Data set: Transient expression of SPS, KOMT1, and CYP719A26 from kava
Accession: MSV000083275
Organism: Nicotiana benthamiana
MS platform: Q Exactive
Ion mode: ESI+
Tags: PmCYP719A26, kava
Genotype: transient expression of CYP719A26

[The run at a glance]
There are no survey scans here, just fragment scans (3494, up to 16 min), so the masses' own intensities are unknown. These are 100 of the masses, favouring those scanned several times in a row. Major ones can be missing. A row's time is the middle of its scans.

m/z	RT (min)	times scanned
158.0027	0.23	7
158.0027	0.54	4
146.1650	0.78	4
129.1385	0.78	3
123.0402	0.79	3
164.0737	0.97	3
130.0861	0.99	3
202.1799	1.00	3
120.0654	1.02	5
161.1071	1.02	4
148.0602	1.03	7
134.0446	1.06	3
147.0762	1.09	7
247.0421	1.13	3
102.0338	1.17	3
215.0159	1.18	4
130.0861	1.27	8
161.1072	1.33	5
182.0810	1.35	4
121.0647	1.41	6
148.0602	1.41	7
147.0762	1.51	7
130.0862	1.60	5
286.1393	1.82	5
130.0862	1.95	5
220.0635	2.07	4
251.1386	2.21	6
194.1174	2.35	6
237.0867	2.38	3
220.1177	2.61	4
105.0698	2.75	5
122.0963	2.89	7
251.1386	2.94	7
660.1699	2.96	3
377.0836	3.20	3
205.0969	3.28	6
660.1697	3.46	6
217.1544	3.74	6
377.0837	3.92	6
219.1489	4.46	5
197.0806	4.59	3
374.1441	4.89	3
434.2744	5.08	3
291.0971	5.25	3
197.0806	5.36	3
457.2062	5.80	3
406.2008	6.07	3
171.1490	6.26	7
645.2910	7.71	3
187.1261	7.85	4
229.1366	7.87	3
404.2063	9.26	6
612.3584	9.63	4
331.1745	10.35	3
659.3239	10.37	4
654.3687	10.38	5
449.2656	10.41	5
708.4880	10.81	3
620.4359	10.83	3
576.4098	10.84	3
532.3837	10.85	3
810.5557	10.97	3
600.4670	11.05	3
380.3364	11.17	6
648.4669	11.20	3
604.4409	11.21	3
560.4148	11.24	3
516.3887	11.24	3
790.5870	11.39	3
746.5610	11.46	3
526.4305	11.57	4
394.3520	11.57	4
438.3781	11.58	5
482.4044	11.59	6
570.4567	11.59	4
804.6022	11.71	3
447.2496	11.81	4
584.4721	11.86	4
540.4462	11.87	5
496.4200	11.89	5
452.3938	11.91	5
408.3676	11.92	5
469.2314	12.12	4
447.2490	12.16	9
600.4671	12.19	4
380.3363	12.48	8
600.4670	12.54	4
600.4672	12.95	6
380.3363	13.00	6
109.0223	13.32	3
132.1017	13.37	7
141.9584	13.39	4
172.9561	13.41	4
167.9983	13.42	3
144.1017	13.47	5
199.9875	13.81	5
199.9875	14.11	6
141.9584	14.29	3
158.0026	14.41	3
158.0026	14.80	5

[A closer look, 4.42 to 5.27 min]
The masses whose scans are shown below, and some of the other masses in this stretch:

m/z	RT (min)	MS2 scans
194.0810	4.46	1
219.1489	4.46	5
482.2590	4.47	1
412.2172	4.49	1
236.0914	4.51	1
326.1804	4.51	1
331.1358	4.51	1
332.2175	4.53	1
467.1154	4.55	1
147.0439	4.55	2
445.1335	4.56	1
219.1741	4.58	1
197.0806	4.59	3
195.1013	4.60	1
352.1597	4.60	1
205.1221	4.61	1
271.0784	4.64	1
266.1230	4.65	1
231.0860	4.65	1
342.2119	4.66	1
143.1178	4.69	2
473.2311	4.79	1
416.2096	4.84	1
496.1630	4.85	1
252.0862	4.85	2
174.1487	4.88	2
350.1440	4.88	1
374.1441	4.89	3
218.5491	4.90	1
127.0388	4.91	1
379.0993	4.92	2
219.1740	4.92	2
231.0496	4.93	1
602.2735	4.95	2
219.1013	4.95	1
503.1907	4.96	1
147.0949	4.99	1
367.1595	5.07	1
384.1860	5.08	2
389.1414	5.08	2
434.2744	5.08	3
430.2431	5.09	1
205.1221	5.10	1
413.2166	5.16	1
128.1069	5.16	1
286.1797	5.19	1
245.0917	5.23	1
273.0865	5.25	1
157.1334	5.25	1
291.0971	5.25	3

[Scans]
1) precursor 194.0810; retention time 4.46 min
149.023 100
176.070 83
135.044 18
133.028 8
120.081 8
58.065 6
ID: C10H12NO3+; most likely C10H11NO3 as [M+H]+. No structure assigned.
Ranked candidates for C10H11NO3 [M+H]+:
- 2-(dimethylcarbamoyl)benzoic acid, CN(C)C(=O)c1ccccc1C(=O)O (10%)
- 2-(ethylcarbamoyl)benzoic acid, CCNC(=O)c1ccccc1C(=O)O (in silico) (7%)
- other (83%)
Peak formulas, by exact mass:
- 176.070 = C10H10NO2+
- 149.023 = C8H5O3+
- 135.044 = C8H7O2+
- 133.028 = C8H5O2+
- 120.081 = C8H10N+
- 58.065 = C3H8N+

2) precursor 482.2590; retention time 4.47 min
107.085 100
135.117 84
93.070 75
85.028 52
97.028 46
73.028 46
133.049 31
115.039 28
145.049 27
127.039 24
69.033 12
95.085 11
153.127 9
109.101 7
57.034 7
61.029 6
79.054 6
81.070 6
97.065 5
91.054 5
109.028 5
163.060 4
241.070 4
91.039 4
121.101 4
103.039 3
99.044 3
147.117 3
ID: C21H40NO11+; most likely C21H36O11 as [M+NH4]+. No structure assigned. Class: Prenol lipids.
Peak formulas, by exact mass:
- 241.070 = C11H13O6+
- 163.060 = C6H11O5+
- 153.127 = C10H17O+
- 145.049 = C6H9O4+
- 135.117 = C10H15+
- 133.049 = C5H9O4+
- 127.039 = C6H7O3+
- 115.039 = C5H7O3+
- 109.101 = C8H13+
- 109.028 = C6H5O2+
- 107.085 = C8H11+
- 97.065 = C6H9O+
- 97.028 = C5H5O2+
- 95.085 = C7H11+
- 93.070 = C7H9+
- 91.054 = C7H7+
- 85.028 = C4H5O2+
- 81.070 = C6H9+
- 79.054 = C6H7+
- 73.028 = C3H5O2+
- 69.033 = C4H5O+
- 61.029 = C2H5O2+
- 57.034 = C3H5O+

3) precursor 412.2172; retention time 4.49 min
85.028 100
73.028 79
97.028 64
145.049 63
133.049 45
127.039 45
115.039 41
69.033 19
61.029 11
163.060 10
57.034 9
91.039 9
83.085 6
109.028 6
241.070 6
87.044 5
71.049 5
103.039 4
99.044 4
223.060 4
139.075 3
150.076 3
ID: Level 2: 3-Hexenylvicianoside | C17H30O10 | [M+NH4]+ | CCC=CCCOC1OC(COC2OCC(O)C(O)C2O)C(O)C(O)C1O Stereochemistry is not determined. Class: Lipids and lipid-like molecules / Fatty Acyls.
Peak formulas, by exact mass:
- 223.060 = C11H11O5+
- 163.060 = C6H11O5+
- 150.076 = C5H12NO4+
- 145.049 = C6H9O4+
- 139.075 = C8H11O2+
- 133.049 = C5H9O4+
- 127.039 = C6H7O3+
- 115.039 = C5H7O3+
- 109.028 = C6H5O2+
- 103.039 = C4H7O3+
- 99.044 = C5H7O2+
- 97.028 = C5H5O2+
- 91.039 = C3H7O3+
- 85.028 = C4H5O2+
- 83.085 = C6H11+
- 73.028 = C3H5O2+
- 71.049 = C4H7O+
- 69.033 = C4H5O+
- 61.029 = C2H5O2+
- 57.034 = C3H5O+

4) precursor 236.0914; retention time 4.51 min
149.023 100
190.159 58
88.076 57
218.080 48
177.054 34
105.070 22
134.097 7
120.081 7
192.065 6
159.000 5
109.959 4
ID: Tentatively 2-(morpholine-4-carbonyl)benzoic acid, O=C(O)c1ccccc1C(=O)N1CCOCC1 (C12H13NO4, [M+H]+).
Ranked candidates for C12H13NO4 [M+H]+:
- 2-(morpholine-4-carbonyl)benzoic acid, O=C(O)c1ccccc1C(=O)N1CCOCC1 (62%)
- other (38%)
Peak formulas, by exact mass:
- 218.080 = C12H12NO3+
- 192.065 = C10H10NO3+
- 177.054 = C10H9O3+
- 149.023 = C8H5O3+
- 134.097 = C9H12N+
- 120.081 = C8H10N+
- 105.070 = C8H9+
- 88.076 = C4H10NO+

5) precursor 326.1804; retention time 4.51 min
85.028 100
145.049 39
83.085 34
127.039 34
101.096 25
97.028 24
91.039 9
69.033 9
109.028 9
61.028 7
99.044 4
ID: C13H28NO8+; most likely C13H24O8 as [M+NH4]+. No structure assigned. Class: Fatty Acyls.
Peak formulas, by exact mass:
- 145.049 = C6H9O4+
- 127.039 = C6H7O3+
- 109.028 = C6H5O2+
- 101.096 = C6H13O+
- 99.044 = C5H7O2+
- 97.028 = C5H5O2+
- 91.039 = C3H7O3+
- 85.028 = C4H5O2+
- 83.085 = C6H11+
- 69.033 = C4H5O+
- 61.028 = C2H5O2+

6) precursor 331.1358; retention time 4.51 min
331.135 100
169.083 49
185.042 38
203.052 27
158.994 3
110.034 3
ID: Appears at about the same time as scan 5, and the two masses fit one molecule, C13H24O8, as [M+NH4]+ there and [M+Na]+ here. So this ion is probably C13H24NaO8+.
Peak formulas, by exact mass:
- 331.135 = C13H24NaO8+ precursor
- 203.052 = C6H12NaO6+
- 185.042 = C6H10NaO5+
- 169.083 = C7H14NaO3+

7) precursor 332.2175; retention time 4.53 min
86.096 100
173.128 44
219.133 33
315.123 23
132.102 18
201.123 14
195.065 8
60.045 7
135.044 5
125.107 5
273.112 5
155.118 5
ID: C15H30N3O5+; most likely C15H29N3O5 as [M+H]+. No structure assigned.
Ranked candidates for C15H29N3O5 [M+H]+:
- Ile-Ser-Ile, CCC(C)C(N)C(=O)NC(CO)C(=O)NC(C(=O)O)C(C)CC (11%)
- Leu-Ser-Leu, CC(C)CC(N)C(=O)NC(CO)C(=O)NC(CC(C)C)C(=O)O (6%)
- Ile-Ser-Leu, CCC(C)C(N)C(=O)NC(CO)C(=O)NC(CC(C)C)C(=O)O (4%)
- Leu-Ser-Ile, CCC(C)C(NC(=O)C(CO)NC(=O)C(N)CC(C)C)C(=O)O (4%)
- other (75%)
Peak formulas, by exact mass:
- 219.133 = C9H19N2O4+
- 201.123 = C9H17N2O3+
- 173.128 = C8H17N2O2+
- 155.118 = C8H15N2O+
- 135.044 = C8H7O2+
- 132.102 = C6H14NO2+
- 125.107 = C7H13N2+
- 86.096 = C5H12N+
- 60.045 = C2H6NO+

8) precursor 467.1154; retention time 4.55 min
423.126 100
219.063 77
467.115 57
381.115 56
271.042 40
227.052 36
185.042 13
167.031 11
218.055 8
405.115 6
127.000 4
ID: C19H24NaO12+; most likely C19H24O12 as [M+Na]+. No structure assigned. Class: Organooxygen compounds.
Peak formulas, by exact mass:
- 467.115 = C19H24NaO12+ precursor
- 423.126 = C18H24NaO10+
- 405.115 = C18H22NaO9+
- 381.115 = C16H22NaO9+
- 271.042 = C9H12NaO8+
- 227.052 = C8H12NaO6+
- 219.063 = C10H12NaO4+
- 185.042 = C6H10NaO5+
- 167.031 = C6H8NaO4+
- 127.000 = C3H4NaO4+

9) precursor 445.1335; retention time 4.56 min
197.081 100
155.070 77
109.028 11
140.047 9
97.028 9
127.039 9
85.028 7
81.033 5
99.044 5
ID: Appears at about the same time as scan 8, and the two masses fit one molecule, C19H24O12, as [M+Na]+ there and [M+H]+ here. The ion is then C19H25O12+.
Ranked candidates for C19H24O12 [M+H]+:
- COc1cc(C(C)=O)cc(OC)c1OC1OC(COC(=O)CC(=O)O)C(O)C(O)C1O (in silico) (20%)
- other (80%)
Peak formulas, by exact mass:
- 197.081 = C10H13O4+
- 155.070 = C8H11O3+
- 127.039 = C6H7O3+
- 109.028 = C6H5O2+
- 99.044 = C5H7O2+
- 97.028 = C5H5O2+
- 85.028 = C4H5O2+
- 81.033 = C5H5O+

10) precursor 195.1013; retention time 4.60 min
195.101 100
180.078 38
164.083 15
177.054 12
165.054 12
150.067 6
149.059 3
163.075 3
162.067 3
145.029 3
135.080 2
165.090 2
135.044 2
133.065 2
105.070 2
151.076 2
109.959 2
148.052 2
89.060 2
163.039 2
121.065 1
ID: The ion is C11H15O3+.
Peak formulas, by exact mass:
- 195.101 = C11H15O3+ precursor
- 180.078 = C10H12O3+•
- 165.090 = C10H13O2+
- 165.054 = C9H9O3+
- 164.083 = C10H12O2+•
- 163.075 = C10H11O2+
- 151.076 = C9H11O2+
- 150.067 = C9H10O2+•
- 149.059 = C9H9O2+
- 135.080 = C9H11O+
- 135.044 = C8H7O2+
- 133.065 = C9H9O+
- 105.070 = C8H9+

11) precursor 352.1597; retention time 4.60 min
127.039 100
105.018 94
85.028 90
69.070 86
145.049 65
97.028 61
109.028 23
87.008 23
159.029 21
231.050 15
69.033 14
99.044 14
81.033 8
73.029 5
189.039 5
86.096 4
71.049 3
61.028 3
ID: C14H26NO9+; most likely C14H22O9 as [M+NH4]+. No structure assigned.
Ranked candidates for C14H22O9 [M+NH4]+:
- CC(C)=CCOC1OC(COC(=O)CC(=O)O)C(O)C(O)C1O (in silico) (10%)
- C=CC(C)(C)OC1OC(COC(=O)CC(=O)O)C(O)C(O)C1O (in silico) (4%)
- other (86%)
Peak formulas, by exact mass:
- 189.039 = C7H9O6+
- 159.029 = C6H7O5+
- 145.049 = C6H9O4+
- 127.039 = C6H7O3+
- 109.028 = C6H5O2+
- 105.018 = C3H5O4+
- 99.044 = C5H7O2+
- 97.028 = C5H5O2+
- 87.008 = C3H3O3+
- 85.028 = C4H5O2+
- 81.033 = C5H5O+
- 73.029 = C3H5O2+
- 69.070 = C5H9+
- 69.033 = C4H5O+

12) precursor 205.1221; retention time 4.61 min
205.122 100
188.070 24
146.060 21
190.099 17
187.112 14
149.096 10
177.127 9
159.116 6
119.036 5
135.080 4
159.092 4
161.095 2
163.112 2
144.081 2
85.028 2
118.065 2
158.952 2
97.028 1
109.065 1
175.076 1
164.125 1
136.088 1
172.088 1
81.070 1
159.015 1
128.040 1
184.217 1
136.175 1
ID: C13H17O2+; most likely C13H16O2 as [M+H]+. No structure assigned.
Ranked candidates for C13H16O2 [M+H]+:
- 2,5,7,8-tetramethyl-2H-chromen-6-ol, Cc1c(C)c2c(c(C)c1O)C=CC(C)O2 (14%)
- 6-methoxy-2,4,7-trimethyl-2,3-dihydroinden-1-one, COc1cc(C)c2c(c1C)C(=O)C(C)C2 (5%)
- 5-methoxy-2,6,7-trimethyl-2,3-dihydroinden-1-one, COc1cc2c(c(C)c1C)C(=O)C(C)C2 (5%)
- 8-hydroxy-3,5,7-trimethyl-3,4-dihydro-2H-naphthalen-1-one, Cc1cc(C)c2c(c1O)C(=O)CC(C)C2 (4%)
- other (72%)
Peak formulas, by exact mass:
- 205.122 = C13H17O2+ precursor
- 190.099 = C12H14O2+•
- 187.112 = C13H15O+
- 177.127 = C12H17O+
- 175.076 = C11H11O2+
- 163.112 = C11H15O+
- 161.095 = C11H13O+
- 159.116 = C12H15+
- 149.096 = C10H13O+
- 135.080 = C9H11O+
- 109.065 = C7H9O+
- 97.028 = C5H5O2+
- 85.028 = C4H5O2+
- 81.070 = C6H9+

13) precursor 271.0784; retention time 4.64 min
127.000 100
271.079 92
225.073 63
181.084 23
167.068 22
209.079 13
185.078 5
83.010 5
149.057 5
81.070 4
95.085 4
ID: C10H16NaO7+; most likely C10H16O7 as [M+Na]+. No structure assigned.
Peak formulas, by exact mass:
- 271.079 = C10H16NaO7+ precursor
- 225.073 = C9H14NaO5+
- 209.079 = C9H14NaO4+
- 185.078 = C7H14NaO4+
- 181.084 = C8H14NaO3+
- 167.068 = C7H12NaO3+
- 149.057 = C7H10NaO2+
- 127.000 = C3H4NaO4+
- 95.085 = C7H11+
- 83.010 = C2H4NaO2+
- 81.070 = C6H9+

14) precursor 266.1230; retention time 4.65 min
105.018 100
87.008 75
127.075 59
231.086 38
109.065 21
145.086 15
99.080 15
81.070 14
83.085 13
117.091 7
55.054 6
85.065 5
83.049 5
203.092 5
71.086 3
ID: Comes out with scan 13, and the two masses fit one molecule, C10H16O7, as [M+Na]+ there and [M+NH4]+ here. The ion is then C10H20NO7+.
Peak formulas, by exact mass:
- 231.086 = C10H15O6+
- 203.092 = C9H15O5+
- 145.086 = C7H13O3+
- 127.075 = C7H11O2+
- 117.091 = C6H13O2+
- 109.065 = C7H9O+
- 105.018 = C3H5O4+
- 99.080 = C6H11O+
- 87.008 = C3H3O3+
- 85.065 = C5H9O+
- 83.085 = C6H11+
- 83.049 = C5H7O+
- 81.070 = C6H9+
- 55.054 = C4H7+

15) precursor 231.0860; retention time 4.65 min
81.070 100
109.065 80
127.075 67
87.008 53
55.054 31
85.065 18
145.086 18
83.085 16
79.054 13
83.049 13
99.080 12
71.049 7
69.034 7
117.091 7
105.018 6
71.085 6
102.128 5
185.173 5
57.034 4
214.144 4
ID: The ion is C10H15O6+.
Peak formulas, by exact mass:
- 145.086 = C7H13O3+
- 127.075 = C7H11O2+
- 117.091 = C6H13O2+
- 109.065 = C7H9O+
- 105.018 = C3H5O4+
- 99.080 = C6H11O+
- 87.008 = C3H3O3+
- 85.065 = C5H9O+
- 83.085 = C6H11+
- 83.049 = C5H7O+
- 81.070 = C6H9+
- 79.054 = C6H7+
- 71.085 = C5H11+
- 71.049 = C4H7O+
- 69.034 = C4H5O+
- 57.034 = C3H5O+
- 55.054 = C4H7+

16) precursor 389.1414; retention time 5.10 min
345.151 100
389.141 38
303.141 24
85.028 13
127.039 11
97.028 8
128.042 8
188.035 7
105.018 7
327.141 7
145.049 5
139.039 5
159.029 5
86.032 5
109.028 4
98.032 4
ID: C15H26NaO10+; most likely C15H26O10 as [M+Na]+. No structure assigned. Class: Fatty Acyls.
Peak formulas, by exact mass:
- 389.141 = C15H26NaO10+ precursor
- 345.151 = C14H26NaO8+
- 327.141 = C14H24NaO7+
- 303.141 = C12H24NaO7+
- 159.029 = C6H7O5+
- 145.049 = C6H9O4+
- 139.039 = C7H7O3+
- 127.039 = C6H7O3+
- 109.028 = C6H5O2+
- 105.018 = C3H5O4+
- 97.028 = C5H5O2+
- 85.028 = C4H5O2+

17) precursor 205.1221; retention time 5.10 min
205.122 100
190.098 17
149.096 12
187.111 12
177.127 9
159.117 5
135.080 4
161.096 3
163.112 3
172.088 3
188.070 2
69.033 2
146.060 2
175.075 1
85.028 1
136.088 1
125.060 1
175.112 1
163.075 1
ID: The ion is C13H17O2+.
Peak formulas, by exact mass:
- 205.122 = C13H17O2+ precursor
- 190.098 = C12H14O2+•
- 187.111 = C13H15O+
- 177.127 = C12H17O+
- 175.112 = C12H15O+
- 175.075 = C11H11O2+
- 172.088 = C12H12O+•
- 163.112 = C11H15O+
- 163.075 = C10H11O2+
- 161.096 = C11H13O+
- 159.117 = C12H15+
- 149.096 = C10H13O+
- 135.080 = C9H11O+
- 125.060 = C7H9O2+
- 85.028 = C4H5O2+
- 69.033 = C4H5O+

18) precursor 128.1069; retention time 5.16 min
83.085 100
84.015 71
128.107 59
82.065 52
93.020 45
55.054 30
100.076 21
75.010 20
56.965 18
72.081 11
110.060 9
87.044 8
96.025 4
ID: The ion is C7H14NO+.
Ranked candidates for C7H13NO [M+H]+:
- N-Cyclohexylformamide, O=CNC1CCCCC1 (37%)
- Cyclohexanecarboxamide, NC(=O)C1CCCCC1 (6%)
- other (57%)
Peak formulas, by exact mass:
- 128.107 = C7H14NO+ precursor
- 100.076 = C5H10NO+
- 83.085 = C6H11+
- 82.065 = C5H8N+
- 72.081 = C4H10N+
- 55.054 = C4H7+

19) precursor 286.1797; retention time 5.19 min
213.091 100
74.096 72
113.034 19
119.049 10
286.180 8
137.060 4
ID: C18H24NO2+; most likely C18H23NO2 as [M+H]+. No structure assigned.
Peak formulas, by exact mass:
- 286.180 = C18H24NO2+ precursor
- 213.091 = C14H13O2+
- 119.049 = C8H7O+
- 74.096 = C4H12N+

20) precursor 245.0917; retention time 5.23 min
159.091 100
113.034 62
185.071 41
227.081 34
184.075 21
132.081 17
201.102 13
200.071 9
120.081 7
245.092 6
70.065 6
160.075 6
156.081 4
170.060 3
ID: The ion is C13H13N2O3+.
Peak formulas, by exact mass:
- 245.092 = C13H13N2O3+ precursor
- 227.081 = C13H11N2O2+
- 201.102 = C12H13N2O+
- 200.071 = C12H10NO2+
- 185.071 = C11H9N2O+
- 184.075 = C12H10NO+
- 160.075 = C10H10NO+
- 159.091 = C10H11N2+
- 132.081 = C9H10N+
- 120.081 = C8H10N+
- 113.034 = C4H5N2O2+
- 70.065 = C4H8N+

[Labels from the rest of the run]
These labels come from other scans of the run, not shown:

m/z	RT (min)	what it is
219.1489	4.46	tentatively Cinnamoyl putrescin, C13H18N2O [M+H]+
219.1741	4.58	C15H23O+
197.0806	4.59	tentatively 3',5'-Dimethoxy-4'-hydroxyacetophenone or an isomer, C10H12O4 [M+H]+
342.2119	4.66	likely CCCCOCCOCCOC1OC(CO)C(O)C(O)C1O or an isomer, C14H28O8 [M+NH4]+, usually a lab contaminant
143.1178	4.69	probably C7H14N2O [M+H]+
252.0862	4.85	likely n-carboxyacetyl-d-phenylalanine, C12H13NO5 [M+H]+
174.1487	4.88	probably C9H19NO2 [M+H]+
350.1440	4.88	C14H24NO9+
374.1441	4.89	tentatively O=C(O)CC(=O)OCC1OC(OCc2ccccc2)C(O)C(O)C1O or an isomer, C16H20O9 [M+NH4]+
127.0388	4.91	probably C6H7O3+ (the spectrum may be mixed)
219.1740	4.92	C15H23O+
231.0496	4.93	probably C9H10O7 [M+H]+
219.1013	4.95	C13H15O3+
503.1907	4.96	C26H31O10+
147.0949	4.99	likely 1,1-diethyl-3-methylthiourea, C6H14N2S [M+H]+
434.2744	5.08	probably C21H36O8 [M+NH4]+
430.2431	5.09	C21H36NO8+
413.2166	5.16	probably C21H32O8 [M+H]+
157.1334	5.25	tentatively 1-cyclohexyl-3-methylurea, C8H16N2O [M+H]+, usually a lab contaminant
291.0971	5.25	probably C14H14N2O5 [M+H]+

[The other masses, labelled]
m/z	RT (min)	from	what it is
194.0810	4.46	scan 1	probably C10H11NO3 [M+H]+
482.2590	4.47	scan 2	probably C21H36O11 [M+NH4]+
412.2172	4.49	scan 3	putatively 3-Hexenylvicianoside or an isomer, C17H30O10 [M+NH4]+
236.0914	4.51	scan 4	tentatively 2-(morpholine-4-carbonyl)benzoic acid, C12H13NO4 [M+H]+
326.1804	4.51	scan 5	probably C13H24O8 [M+NH4]+
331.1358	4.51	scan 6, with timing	probably [M+Na]+ of the molecule that gives 326.1804 (C13H24O8)
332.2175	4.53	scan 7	probably C15H29N3O5 [M+H]+
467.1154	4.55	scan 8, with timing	probably [M+Na]+ of the molecule that gives 445.1335 (C19H24O12)
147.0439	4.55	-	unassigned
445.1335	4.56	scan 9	probably C19H24O12 [M+H]+
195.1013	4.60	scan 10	C11H15O3+
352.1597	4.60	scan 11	probably C14H22O9 [M+NH4]+
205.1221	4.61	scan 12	probably C13H16O2 [M+H]+
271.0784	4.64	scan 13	probably C10H16O7 [M+Na]+
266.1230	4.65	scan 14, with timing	probably [M+NH4]+ of the molecule that gives 271.0784 (C10H16O7)
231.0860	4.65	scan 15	C10H15O6+
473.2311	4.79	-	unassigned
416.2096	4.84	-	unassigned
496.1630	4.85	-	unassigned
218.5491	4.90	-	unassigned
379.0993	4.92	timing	probably [M+Na]+ of the molecule that gives 374.1441 (tentatively O=C(O)CC(=O)OCC1OC(OCc2ccccc2)C(O)C(O)C1O or an isomer)
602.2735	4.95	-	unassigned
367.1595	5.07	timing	probably [M+H]+ of the molecule that gives 389.1414 (C15H26O10)
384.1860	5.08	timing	probably [M+NH4]+ of the molecule that gives 389.1414 (C15H26O10)
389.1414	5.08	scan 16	probably C15H26O10 [M+Na]+
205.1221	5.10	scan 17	C13H17O2+
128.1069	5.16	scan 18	C7H14NO+
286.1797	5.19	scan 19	probably C18H23NO2 [M+H]+
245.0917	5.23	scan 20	C13H13N2O3+
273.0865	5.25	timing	probably [M+H-H2O]+ of the molecule that gives 291.0971 (C14H14N2O5)

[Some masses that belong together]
- At 4.51 min, 2 masses probably come from one molecule, C13H24O8: 326.1804 [M+NH4]+ and 331.1358 [M+Na]+.
- At 4.56 min, 2 masses probably come from one molecule, C19H24O12: 445.1335 [M+H]+ and 467.1154 [M+Na]+.
- At 4.64 min, 2 masses probably come from one molecule, C10H16O7: 271.0784 [M+Na]+ and 266.1230 [M+NH4]+.
- At 4.89 min, 2 masses probably come from one molecule, tentatively O=C(O)CC(=O)OCC1OC(OCc2ccccc2)C(O)C(O)C1O or an isomer (C16H20O9): 374.1441 [M+NH4]+ and 379.0993 [M+Na]+.
- At 5.08 min, 3 masses probably come from one molecule, C15H26O10: 389.1414 [M+Na]+, 367.1595 [M+H]+ and 384.1860 [M+NH4]+.
- At 5.25 min, 2 masses probably come from one molecule, C14H14N2O5: 291.0971 [M+H]+ and 273.0865 [M+H-H2O]+.